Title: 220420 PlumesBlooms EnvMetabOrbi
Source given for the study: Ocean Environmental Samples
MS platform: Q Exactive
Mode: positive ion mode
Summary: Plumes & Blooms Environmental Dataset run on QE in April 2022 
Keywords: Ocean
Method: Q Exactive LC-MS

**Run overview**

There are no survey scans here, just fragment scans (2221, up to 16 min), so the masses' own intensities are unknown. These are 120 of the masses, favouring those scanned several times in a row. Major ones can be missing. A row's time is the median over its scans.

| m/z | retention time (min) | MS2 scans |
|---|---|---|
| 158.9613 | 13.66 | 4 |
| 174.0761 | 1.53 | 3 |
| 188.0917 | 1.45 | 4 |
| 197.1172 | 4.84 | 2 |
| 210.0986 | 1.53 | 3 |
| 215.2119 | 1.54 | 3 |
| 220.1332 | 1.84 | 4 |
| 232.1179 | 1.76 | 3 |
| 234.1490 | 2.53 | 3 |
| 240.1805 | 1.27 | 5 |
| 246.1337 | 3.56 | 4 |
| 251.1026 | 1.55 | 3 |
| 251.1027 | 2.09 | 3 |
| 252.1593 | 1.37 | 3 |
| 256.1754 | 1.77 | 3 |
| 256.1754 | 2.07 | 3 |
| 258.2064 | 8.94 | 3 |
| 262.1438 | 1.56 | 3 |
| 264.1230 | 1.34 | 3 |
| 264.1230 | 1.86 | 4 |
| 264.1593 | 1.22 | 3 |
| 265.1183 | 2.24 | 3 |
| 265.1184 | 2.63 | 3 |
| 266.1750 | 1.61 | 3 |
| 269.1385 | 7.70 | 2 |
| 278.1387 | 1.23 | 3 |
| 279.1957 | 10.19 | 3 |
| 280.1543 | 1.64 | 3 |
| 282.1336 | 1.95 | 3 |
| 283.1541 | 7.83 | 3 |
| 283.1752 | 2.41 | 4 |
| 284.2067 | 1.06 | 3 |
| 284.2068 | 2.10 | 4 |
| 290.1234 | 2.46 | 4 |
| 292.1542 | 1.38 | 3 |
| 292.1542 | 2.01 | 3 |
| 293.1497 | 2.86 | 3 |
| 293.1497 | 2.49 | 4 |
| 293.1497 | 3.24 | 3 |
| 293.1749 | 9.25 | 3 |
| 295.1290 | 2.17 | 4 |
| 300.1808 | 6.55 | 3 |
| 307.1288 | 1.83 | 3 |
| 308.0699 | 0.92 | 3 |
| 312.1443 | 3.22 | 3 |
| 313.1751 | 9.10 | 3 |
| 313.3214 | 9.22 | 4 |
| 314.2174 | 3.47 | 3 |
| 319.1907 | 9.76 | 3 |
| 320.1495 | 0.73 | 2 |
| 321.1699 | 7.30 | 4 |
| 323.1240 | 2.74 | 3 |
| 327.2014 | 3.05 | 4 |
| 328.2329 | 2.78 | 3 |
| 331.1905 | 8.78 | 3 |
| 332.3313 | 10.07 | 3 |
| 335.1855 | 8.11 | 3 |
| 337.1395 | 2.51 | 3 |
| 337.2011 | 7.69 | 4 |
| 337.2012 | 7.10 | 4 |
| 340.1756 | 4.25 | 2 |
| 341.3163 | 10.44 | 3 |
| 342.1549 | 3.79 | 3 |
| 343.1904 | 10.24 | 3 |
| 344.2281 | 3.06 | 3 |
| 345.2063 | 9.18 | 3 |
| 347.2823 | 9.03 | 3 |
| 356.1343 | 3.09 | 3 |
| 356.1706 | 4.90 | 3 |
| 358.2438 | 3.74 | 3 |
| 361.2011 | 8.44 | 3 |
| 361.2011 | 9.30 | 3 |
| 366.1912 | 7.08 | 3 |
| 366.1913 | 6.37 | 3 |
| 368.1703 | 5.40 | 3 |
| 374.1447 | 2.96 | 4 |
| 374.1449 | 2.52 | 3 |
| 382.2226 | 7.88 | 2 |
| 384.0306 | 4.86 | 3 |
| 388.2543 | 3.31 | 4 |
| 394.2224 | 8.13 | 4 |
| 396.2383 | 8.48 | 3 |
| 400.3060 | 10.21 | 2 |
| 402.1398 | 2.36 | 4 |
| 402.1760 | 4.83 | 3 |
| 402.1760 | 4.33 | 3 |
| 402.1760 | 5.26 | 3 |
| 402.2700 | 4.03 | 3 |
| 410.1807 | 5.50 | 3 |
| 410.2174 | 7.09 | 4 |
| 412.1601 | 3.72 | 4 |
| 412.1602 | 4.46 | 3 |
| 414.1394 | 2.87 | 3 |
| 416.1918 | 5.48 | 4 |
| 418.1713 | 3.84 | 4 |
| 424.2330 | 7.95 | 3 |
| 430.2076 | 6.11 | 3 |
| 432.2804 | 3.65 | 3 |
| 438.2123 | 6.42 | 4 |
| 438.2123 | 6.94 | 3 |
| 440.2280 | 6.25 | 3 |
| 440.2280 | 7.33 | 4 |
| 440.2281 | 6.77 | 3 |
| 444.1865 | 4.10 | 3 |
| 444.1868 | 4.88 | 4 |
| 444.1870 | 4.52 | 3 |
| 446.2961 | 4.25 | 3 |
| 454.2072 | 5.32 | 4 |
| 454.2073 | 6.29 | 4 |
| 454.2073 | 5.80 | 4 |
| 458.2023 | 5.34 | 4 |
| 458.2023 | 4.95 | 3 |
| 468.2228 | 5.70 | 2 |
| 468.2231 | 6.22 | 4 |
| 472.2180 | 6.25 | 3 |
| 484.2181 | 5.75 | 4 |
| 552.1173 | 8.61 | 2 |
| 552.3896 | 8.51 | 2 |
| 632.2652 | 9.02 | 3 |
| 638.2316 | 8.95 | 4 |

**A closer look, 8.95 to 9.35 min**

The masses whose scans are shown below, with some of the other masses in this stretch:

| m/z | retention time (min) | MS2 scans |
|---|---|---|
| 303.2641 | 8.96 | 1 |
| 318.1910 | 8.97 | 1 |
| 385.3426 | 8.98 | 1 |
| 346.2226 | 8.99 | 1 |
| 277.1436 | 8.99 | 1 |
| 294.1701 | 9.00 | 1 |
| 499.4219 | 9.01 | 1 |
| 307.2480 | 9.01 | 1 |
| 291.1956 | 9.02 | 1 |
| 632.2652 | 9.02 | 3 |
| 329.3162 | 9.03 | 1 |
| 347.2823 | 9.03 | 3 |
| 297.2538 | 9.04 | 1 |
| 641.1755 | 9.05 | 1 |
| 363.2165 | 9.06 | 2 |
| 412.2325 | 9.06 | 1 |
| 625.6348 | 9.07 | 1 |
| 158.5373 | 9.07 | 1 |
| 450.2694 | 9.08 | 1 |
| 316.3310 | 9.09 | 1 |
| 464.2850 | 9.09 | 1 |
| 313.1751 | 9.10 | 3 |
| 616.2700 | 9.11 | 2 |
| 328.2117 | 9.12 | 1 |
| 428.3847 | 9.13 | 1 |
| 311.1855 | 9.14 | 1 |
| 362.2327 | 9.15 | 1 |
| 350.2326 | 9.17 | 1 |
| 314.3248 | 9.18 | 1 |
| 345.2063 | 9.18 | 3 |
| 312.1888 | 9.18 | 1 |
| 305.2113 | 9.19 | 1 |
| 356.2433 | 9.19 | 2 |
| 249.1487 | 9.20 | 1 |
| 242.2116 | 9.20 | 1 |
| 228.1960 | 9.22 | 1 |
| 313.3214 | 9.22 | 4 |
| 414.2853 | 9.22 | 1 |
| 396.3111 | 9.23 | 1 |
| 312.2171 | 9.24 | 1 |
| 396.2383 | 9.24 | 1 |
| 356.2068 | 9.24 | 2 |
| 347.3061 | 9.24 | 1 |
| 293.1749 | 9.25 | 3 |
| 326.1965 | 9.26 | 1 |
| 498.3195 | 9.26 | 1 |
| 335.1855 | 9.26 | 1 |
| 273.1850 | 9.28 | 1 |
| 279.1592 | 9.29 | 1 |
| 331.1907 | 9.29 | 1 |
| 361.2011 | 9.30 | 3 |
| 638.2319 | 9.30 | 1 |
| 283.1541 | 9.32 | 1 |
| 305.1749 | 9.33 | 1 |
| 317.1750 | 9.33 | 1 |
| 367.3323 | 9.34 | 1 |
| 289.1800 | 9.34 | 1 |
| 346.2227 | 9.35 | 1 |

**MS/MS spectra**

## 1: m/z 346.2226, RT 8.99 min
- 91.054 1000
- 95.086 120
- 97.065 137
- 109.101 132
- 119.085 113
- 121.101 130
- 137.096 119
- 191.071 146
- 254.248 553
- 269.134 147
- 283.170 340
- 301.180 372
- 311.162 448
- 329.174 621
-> Tentative composition C17H32NO6+. Confidence 0.52.
Fragment ions:
  137.096 = C9H13O+
  121.101 = C9H13+
  119.085 = C9H11+
  109.101 = C8H13+
  97.065 = C6H9O+
  95.086 = C7H11+
  91.054 = C7H7+

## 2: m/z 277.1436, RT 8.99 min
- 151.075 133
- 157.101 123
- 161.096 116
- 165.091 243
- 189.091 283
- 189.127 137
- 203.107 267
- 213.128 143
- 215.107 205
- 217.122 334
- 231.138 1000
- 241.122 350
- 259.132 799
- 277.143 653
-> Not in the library, but it fragments like Terrecyclic Acid (C=C1C(=O)CC2C3CCC(C(=O)O)C12CC3(C)C) offset by +27.9949 = +CO. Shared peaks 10, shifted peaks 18. That gives C16H20O4 ([M+H]+). The formula is firmer than the structure.
Fragment ions:
  277.143 = C16H21O4+ precursor
  259.132 = C16H19O3+ (H2O lost)
  241.122 = C16H17O2+ (2 H2O lost)
  231.138 = C15H19O2+ (CH2O2 lost)
  217.122 = C14H17O2+ (C2H4O2 lost)
  213.128 = C15H17O+ (CH2O2 + H2O lost)
  203.107 = C13H15O2+ (C3H6O2 lost)
  189.127 = C13H17O+ (C3H4O3 lost)
  189.091 = C12H13O2+ (C4H8O2 lost)
  165.091 = C10H13O2+
  161.096 = C11H13O+
  157.101 = C12H13+
  151.075 = C9H11O2+

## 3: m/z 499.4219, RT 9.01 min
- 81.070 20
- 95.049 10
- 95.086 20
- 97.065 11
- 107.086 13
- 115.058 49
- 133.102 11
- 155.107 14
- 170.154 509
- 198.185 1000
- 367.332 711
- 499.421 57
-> Formula candidates: C27H55N4O4+ 0.71. Top candidate: [M+H]+ of C27H54N4O4. If C27H55N4O4+: assigned ions: 367.332 C22H43N2O2+, 198.185 C12H24NO+, 170.154 C10H20NO+. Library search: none.

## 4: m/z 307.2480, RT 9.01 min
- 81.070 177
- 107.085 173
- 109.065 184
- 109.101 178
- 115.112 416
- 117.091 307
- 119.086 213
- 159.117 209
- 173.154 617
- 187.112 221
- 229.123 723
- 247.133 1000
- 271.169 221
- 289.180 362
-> C16H35O5+; most likely C16H34O5 as [M+H]+. No structure assigned.

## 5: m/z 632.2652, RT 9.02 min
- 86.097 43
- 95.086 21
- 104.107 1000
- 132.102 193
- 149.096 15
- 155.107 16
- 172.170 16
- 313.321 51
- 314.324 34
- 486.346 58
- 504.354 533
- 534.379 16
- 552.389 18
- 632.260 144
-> By mass alone: 132.102 C6H14NO2+, 104.107 C5H14NO+. Often a marker: 104.107 (choline); isomers are possible. Formula: undetermined. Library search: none.

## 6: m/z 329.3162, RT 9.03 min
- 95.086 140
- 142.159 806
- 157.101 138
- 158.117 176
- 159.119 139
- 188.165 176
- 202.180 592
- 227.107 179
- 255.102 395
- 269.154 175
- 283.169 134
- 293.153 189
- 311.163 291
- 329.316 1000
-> Tentative composition C19H41N2O2+. Confidence 0.75.
Fragment ions:
  329.316 = C19H41N2O2+ precursor
  202.180 = C11H24NO2+
  188.165 = C10H22NO2+
  158.117 = C8H16NO2+
  142.159 = C9H20N+
  95.086 = C7H11+

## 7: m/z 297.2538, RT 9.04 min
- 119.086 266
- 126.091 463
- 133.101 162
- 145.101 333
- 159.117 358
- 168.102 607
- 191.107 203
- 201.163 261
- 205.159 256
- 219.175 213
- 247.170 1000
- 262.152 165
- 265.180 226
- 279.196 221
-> C17H33N2O2+; most likely C17H32N2O2 as [M+H]+. No structure assigned. A better scan would help confirm this. Confidence 0.86.
Fragment ions:
  219.175 = C15H23O+
  205.159 = C14H21O+
  201.163 = C15H21+
  168.102 = C9H14NO2+
  159.117 = C12H15+
  145.101 = C11H13+
  133.101 = C10H13+
  126.091 = C7H12NO+
  119.086 = C9H11+

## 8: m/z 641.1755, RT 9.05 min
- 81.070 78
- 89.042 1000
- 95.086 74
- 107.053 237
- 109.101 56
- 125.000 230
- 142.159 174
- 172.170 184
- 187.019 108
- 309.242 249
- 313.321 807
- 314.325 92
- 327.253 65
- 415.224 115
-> By mass alone: 172.170 C10H22NO+, 142.159 C9H20N+, 109.101 C8H13+, 95.086 C7H11+, 81.070 C6H9+. Formula: undetermined. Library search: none.

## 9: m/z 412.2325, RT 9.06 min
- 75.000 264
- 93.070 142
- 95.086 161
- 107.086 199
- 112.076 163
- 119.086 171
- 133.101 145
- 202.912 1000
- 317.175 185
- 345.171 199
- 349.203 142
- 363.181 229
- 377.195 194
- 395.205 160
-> Tentative composition C21H34NO7+. Confidence 0.57.
Fragment ions:
  363.181 = C20H27O6+
  345.171 = C20H25O5+
  317.175 = C19H25O4+
  133.101 = C10H13+
  119.086 = C9H11+
  112.076 = C6H10NO+
  107.086 = C8H11+
  95.086 = C7H11+
  93.070 = C7H9+

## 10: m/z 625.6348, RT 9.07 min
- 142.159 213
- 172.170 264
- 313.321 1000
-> Tentative composition C38H81N4O2+. Confidence 0.69.
Fragment ions:
  313.321 = C19H41N2O+
  172.170 = C10H22NO+
  142.159 = C9H20N+

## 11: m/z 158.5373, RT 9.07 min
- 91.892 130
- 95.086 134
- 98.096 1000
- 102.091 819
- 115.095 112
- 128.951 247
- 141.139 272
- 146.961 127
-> Formula: undetermined. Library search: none.

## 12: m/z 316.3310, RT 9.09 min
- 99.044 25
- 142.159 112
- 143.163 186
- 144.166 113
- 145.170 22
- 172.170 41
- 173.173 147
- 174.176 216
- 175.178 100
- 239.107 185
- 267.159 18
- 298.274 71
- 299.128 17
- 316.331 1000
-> By mass alone: 172.170 C10H22NO+, 142.159 C9H20N+, 99.044 C5H7O2+. Formula: undetermined. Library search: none.

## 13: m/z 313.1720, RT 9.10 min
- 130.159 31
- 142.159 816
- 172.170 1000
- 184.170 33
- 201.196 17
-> By mass alone: 172.170 C10H22NO+, 142.159 C9H20N+. Formula: undetermined. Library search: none.

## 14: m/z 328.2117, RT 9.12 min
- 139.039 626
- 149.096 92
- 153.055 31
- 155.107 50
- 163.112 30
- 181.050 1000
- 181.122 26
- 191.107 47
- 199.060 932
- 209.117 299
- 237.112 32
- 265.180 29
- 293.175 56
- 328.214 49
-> C17H30NO5+; most likely C17H26O5 as [M+NH4]+. No structure assigned. Confidence 0.87.
Fragment ions:
  328.214 = C17H30NO5+ precursor
  293.175 = C17H25O4+ (H2O + NH3 lost)
  209.117 = C12H17O3+
  199.060 = C9H11O5+
  155.107 = C9H15O2+
  149.096 = C10H13O+
  139.039 = C7H7O3+

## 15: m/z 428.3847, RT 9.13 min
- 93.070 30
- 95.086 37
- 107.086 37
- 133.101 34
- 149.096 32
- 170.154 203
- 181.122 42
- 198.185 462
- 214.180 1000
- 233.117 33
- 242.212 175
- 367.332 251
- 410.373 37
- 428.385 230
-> C24H50N3O3+; most likely C24H49N3O3 as [M+H]+. No structure assigned. Confidence 0.71.
Fragment ions:
  428.385 = C24H50N3O3+ precursor
  367.332 = C22H43N2O2+ (C2H7NO lost)
  242.212 = C14H28NO2+
  214.180 = C12H24NO2+
  198.185 = C12H24NO+
  181.122 = C11H17O2+
  170.154 = C10H20NO+

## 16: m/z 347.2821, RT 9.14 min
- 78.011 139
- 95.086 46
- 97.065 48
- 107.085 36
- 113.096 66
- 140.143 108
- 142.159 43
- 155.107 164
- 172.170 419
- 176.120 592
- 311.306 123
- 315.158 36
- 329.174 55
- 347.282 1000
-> Neutral losses: HCl to 311.306. By mass alone: 172.170 C10H22NO+, 142.159 C9H20N+, 140.143 C9H18N+, 113.096 C7H13O+, 107.085 C8H11+, 97.065 C6H9O+, 95.086 C7H11+. Formula: undetermined. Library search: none.

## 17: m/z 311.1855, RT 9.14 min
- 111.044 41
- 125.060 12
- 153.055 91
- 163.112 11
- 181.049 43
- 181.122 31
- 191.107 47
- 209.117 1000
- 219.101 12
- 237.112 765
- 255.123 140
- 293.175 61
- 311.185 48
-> Elutes with scan 14, and together they fit one molecule, C17H26O5, as [M+NH4]+ there and [M+H]+ here. That would make the ion C17H27O5+.
Fragment ions:
  311.185 = C17H27O5+ precursor
  293.175 = C17H25O4+ (H2O lost)
  255.123 = C13H19O5+ (C4H8 lost)
  237.112 = C13H17O4+ (C4H10O lost)
  209.117 = C12H17O3+
  191.107 = C12H15O2+
  181.049 = C9H9O4+
  153.055 = C8H9O3+
  111.044 = C6H7O2+

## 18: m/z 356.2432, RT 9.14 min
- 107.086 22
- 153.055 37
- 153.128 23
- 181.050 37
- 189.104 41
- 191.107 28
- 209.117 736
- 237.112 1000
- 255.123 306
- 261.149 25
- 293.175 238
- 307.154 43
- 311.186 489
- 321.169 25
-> C19H34NO5+; most likely C19H30O5 as [M+NH4]+. No structure assigned. Confidence 0.86.
Fragment ions:
  311.186 = C17H27O5+ (C2H7N lost)
  293.175 = C17H25O4+
  255.123 = C13H19O5+
  209.117 = C12H17O3+

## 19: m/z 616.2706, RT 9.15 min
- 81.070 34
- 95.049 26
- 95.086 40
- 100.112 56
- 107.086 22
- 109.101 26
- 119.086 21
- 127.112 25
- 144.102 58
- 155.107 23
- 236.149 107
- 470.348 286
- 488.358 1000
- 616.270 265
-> By mass alone: 144.102 C7H14NO2+, 100.112 C6H14N+. Formula: undetermined. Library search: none.

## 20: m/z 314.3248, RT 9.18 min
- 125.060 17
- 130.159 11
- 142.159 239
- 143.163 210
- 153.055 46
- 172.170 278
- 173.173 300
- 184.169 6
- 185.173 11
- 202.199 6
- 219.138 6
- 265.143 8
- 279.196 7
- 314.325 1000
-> Tentative composition C19H41N2O+. What was isolated is the M+1 isotope of that ion.

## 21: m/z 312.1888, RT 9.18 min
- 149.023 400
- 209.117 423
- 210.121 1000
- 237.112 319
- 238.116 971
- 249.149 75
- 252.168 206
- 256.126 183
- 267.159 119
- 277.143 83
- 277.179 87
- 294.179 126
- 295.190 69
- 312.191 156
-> Tentative composition C17H27O5+. What was isolated is the M+1 isotope of that ion.

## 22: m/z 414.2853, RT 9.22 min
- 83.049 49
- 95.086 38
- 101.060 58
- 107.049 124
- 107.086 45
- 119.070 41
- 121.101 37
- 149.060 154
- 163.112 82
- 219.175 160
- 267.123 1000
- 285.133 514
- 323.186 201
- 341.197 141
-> Ion formula C22H40NO6+; adduct and structure open. Much of the strong signal is not assigned to this ion.

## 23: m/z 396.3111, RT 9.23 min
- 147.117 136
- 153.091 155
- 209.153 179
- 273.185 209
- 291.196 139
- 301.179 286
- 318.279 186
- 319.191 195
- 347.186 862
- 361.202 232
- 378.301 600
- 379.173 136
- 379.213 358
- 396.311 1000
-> Neutral losses: H2O to 378.301. By mass alone: 153.091 C9H13O2+, 147.117 C11H15+. Formula: undetermined. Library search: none.

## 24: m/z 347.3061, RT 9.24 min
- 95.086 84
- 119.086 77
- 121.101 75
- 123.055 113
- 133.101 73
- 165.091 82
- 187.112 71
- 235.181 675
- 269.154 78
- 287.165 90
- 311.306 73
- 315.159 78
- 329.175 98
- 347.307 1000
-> By mass alone: 133.101 C10H13+, 123.055 C6H7N2O+, 121.101 C9H13+, 119.086 C9H11+, 95.086 C7H11+. Formula candidates: C22H39N2O+ 0.21. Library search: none.

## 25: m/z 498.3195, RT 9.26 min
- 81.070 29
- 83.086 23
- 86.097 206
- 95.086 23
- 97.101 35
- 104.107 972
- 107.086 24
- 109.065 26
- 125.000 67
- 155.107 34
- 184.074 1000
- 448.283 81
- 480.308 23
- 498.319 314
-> Tentatively the lipid LPC 15:0;O (C23H48NO8P, [M+H]+). Confidence 0.86.
Fragment ions:
  498.319 = C23H49NO8P+ precursor
  448.283 = C22H43NO6P+
  184.074 = C5H15NO4P+
  125.000 = C2H6O4P+
  104.107 = C5H14NO+
  86.097 = C5H12N+

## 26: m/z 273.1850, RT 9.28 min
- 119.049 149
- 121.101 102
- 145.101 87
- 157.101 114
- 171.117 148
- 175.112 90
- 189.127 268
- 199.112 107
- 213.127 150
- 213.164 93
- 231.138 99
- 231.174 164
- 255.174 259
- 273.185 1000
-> Ion formula C18H25O2+; adduct and structure open. Confidence 0.99.
Fragment ions:
  273.185 = C18H25O2+ precursor
  255.174 = C18H23O+ (H2O lost)
  231.174 = C16H23O+ (C2H2O lost)
  231.138 = C15H19O2+ (C3H6 lost)
  213.164 = C16H21+ (C2H4O2 lost)
  213.127 = C15H17O+ (C3H8O lost)
  199.112 = C14H15O+ (C4H10O lost)
  189.127 = C13H17O+ (C5H8O lost)
  175.112 = C12H15O+ (C6H10O lost)
  171.117 = C13H15+
  157.101 = C12H13+
  145.101 = C11H13+
  121.101 = C9H13+
  119.049 = C8H7O+

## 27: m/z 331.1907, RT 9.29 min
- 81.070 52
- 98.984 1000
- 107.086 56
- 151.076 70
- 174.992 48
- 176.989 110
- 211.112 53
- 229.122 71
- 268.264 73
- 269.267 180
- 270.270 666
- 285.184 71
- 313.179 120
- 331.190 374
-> Ion formula C20H27O4+; adduct and structure open. Much of the strong signal is not assigned to this ion.

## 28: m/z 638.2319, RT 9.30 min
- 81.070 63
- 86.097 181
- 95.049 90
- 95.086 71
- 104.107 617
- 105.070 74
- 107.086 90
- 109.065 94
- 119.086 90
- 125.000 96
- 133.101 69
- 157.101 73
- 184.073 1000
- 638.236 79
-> By mass alone: 157.101 C12H13+, 133.101 C10H13+, 119.086 C9H11+, 109.065 C7H9O+, 107.086 C8H11+, 105.070 C8H9+, 104.107 C5H14NO+, 95.086 C7H11+, 95.049 C6H7O+, 86.097 C5H12N+, 81.070 C6H9+. Often a marker: 104.107 (choline); isomers are possible. Formula candidates: C30H37N3NaO11+ 0.14. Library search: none.

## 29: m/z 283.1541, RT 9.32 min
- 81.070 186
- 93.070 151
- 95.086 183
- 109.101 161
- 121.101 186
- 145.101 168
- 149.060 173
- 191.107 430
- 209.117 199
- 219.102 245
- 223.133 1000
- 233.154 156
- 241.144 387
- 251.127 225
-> C15H23O5+; most likely C15H22O5 as [M+H]+. No structure assigned. Confidence 0.83.
Fragment ions:
  241.144 = C13H21O4+ (C2H2O lost)
  223.133 = C13H19O3+ (C2H4O2 lost)
  219.102 = C13H15O3+
  209.117 = C12H17O3+ (C3H6O2 lost)
  191.107 = C12H15O2+ (C3H8O3 lost)
  149.060 = C9H9O2+
  145.101 = C11H13+
  121.101 = C9H13+
  109.101 = C8H13+
  95.086 = C7H11+
  93.070 = C7H9+
  81.070 = C6H9+

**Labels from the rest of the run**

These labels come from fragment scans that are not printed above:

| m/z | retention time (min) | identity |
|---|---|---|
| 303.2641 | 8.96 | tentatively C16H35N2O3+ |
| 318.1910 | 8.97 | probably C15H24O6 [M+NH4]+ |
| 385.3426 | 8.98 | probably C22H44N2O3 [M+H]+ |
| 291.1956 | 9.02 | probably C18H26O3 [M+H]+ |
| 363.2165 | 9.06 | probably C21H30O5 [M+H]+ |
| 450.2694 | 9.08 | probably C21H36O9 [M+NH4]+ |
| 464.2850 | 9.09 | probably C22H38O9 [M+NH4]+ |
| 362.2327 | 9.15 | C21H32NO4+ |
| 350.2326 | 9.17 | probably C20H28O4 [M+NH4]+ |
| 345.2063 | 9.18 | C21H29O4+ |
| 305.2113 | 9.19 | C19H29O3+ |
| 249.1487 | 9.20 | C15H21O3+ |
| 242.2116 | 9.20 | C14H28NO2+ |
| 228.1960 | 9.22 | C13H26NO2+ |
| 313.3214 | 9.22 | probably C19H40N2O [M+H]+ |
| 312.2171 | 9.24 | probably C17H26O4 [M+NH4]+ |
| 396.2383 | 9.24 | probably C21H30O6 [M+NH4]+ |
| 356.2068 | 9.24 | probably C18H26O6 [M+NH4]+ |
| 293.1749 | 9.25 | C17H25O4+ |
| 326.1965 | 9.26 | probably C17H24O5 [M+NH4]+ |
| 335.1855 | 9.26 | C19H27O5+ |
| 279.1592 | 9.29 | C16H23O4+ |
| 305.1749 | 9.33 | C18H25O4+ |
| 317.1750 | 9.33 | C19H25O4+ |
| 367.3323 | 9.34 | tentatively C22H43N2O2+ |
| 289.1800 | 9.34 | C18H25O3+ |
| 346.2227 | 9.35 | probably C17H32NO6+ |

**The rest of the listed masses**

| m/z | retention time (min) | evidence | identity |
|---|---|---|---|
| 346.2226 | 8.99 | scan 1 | tentatively C17H32NO6+ |
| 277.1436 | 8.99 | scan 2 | probably C16H20O4 [M+H]+ |
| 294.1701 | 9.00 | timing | probably [M+NH4]+ of the molecule that gives 277.1436 (C16H20O4) |
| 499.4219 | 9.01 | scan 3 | unassigned |
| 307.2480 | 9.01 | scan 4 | probably C16H34O5 [M+H]+ |
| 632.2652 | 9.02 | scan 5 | unassigned |
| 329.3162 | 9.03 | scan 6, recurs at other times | tentatively C19H41N2O2+ (perhaps background, or a peak's tail) |
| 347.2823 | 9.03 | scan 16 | unassigned |
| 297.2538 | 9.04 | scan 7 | probably C17H32N2O2 [M+H]+ |
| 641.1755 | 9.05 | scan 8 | unassigned |
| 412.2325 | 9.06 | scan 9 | tentatively C21H34NO7+ |
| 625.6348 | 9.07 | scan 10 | tentatively C38H81N4O2+ |
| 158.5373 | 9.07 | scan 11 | unassigned |
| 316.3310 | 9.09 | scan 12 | unassigned |
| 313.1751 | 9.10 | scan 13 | unassigned |
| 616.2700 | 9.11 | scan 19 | unassigned |
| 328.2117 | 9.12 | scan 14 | probably C17H26O5 [M+NH4]+ |
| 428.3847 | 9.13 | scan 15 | probably C24H49N3O3 [M+H]+ |
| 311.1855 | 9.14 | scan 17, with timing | probably [M+H]+ of the molecule that gives 328.2117 (C17H26O5) |
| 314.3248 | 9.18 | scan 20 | perhaps an isotope peak of C19H41N2O+ |
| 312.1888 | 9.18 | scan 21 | perhaps an isotope peak of C17H27O5+ |
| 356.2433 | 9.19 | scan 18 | probably C19H30O5 [M+NH4]+ |
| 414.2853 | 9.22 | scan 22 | probably C22H40NO6+ (the spectrum may be mixed) |
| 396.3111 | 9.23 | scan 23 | unassigned |
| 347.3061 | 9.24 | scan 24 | unassigned |
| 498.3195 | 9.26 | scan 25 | tentatively LPC 15:0;O, C23H48NO8P [M+H]+ |
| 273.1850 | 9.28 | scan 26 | C18H25O2+ |
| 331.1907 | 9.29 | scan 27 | probably C20H27O4+ (the spectrum may be mixed) |
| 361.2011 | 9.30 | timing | probably [M+H-H2O]+ of the molecule that gives 396.2383 (C21H30O6) |
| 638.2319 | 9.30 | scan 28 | unassigned |
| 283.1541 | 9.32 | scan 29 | probably C15H22O5 [M+H]+ |

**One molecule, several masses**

- At 8.99 min, 2 masses probably come from one molecule, C16H20O4: 277.1436 [M+H]+ and 294.1701 [M+NH4]+.
- At 9.12 min, 2 masses probably come from one molecule, C17H26O5: 328.2117 [M+NH4]+ and 311.1855 [M+H]+.
- At 9.24 min, 2 masses probably come from one molecule, C21H30O6: 396.2383 [M+NH4]+ and 361.2011 [M+H-H2O]+.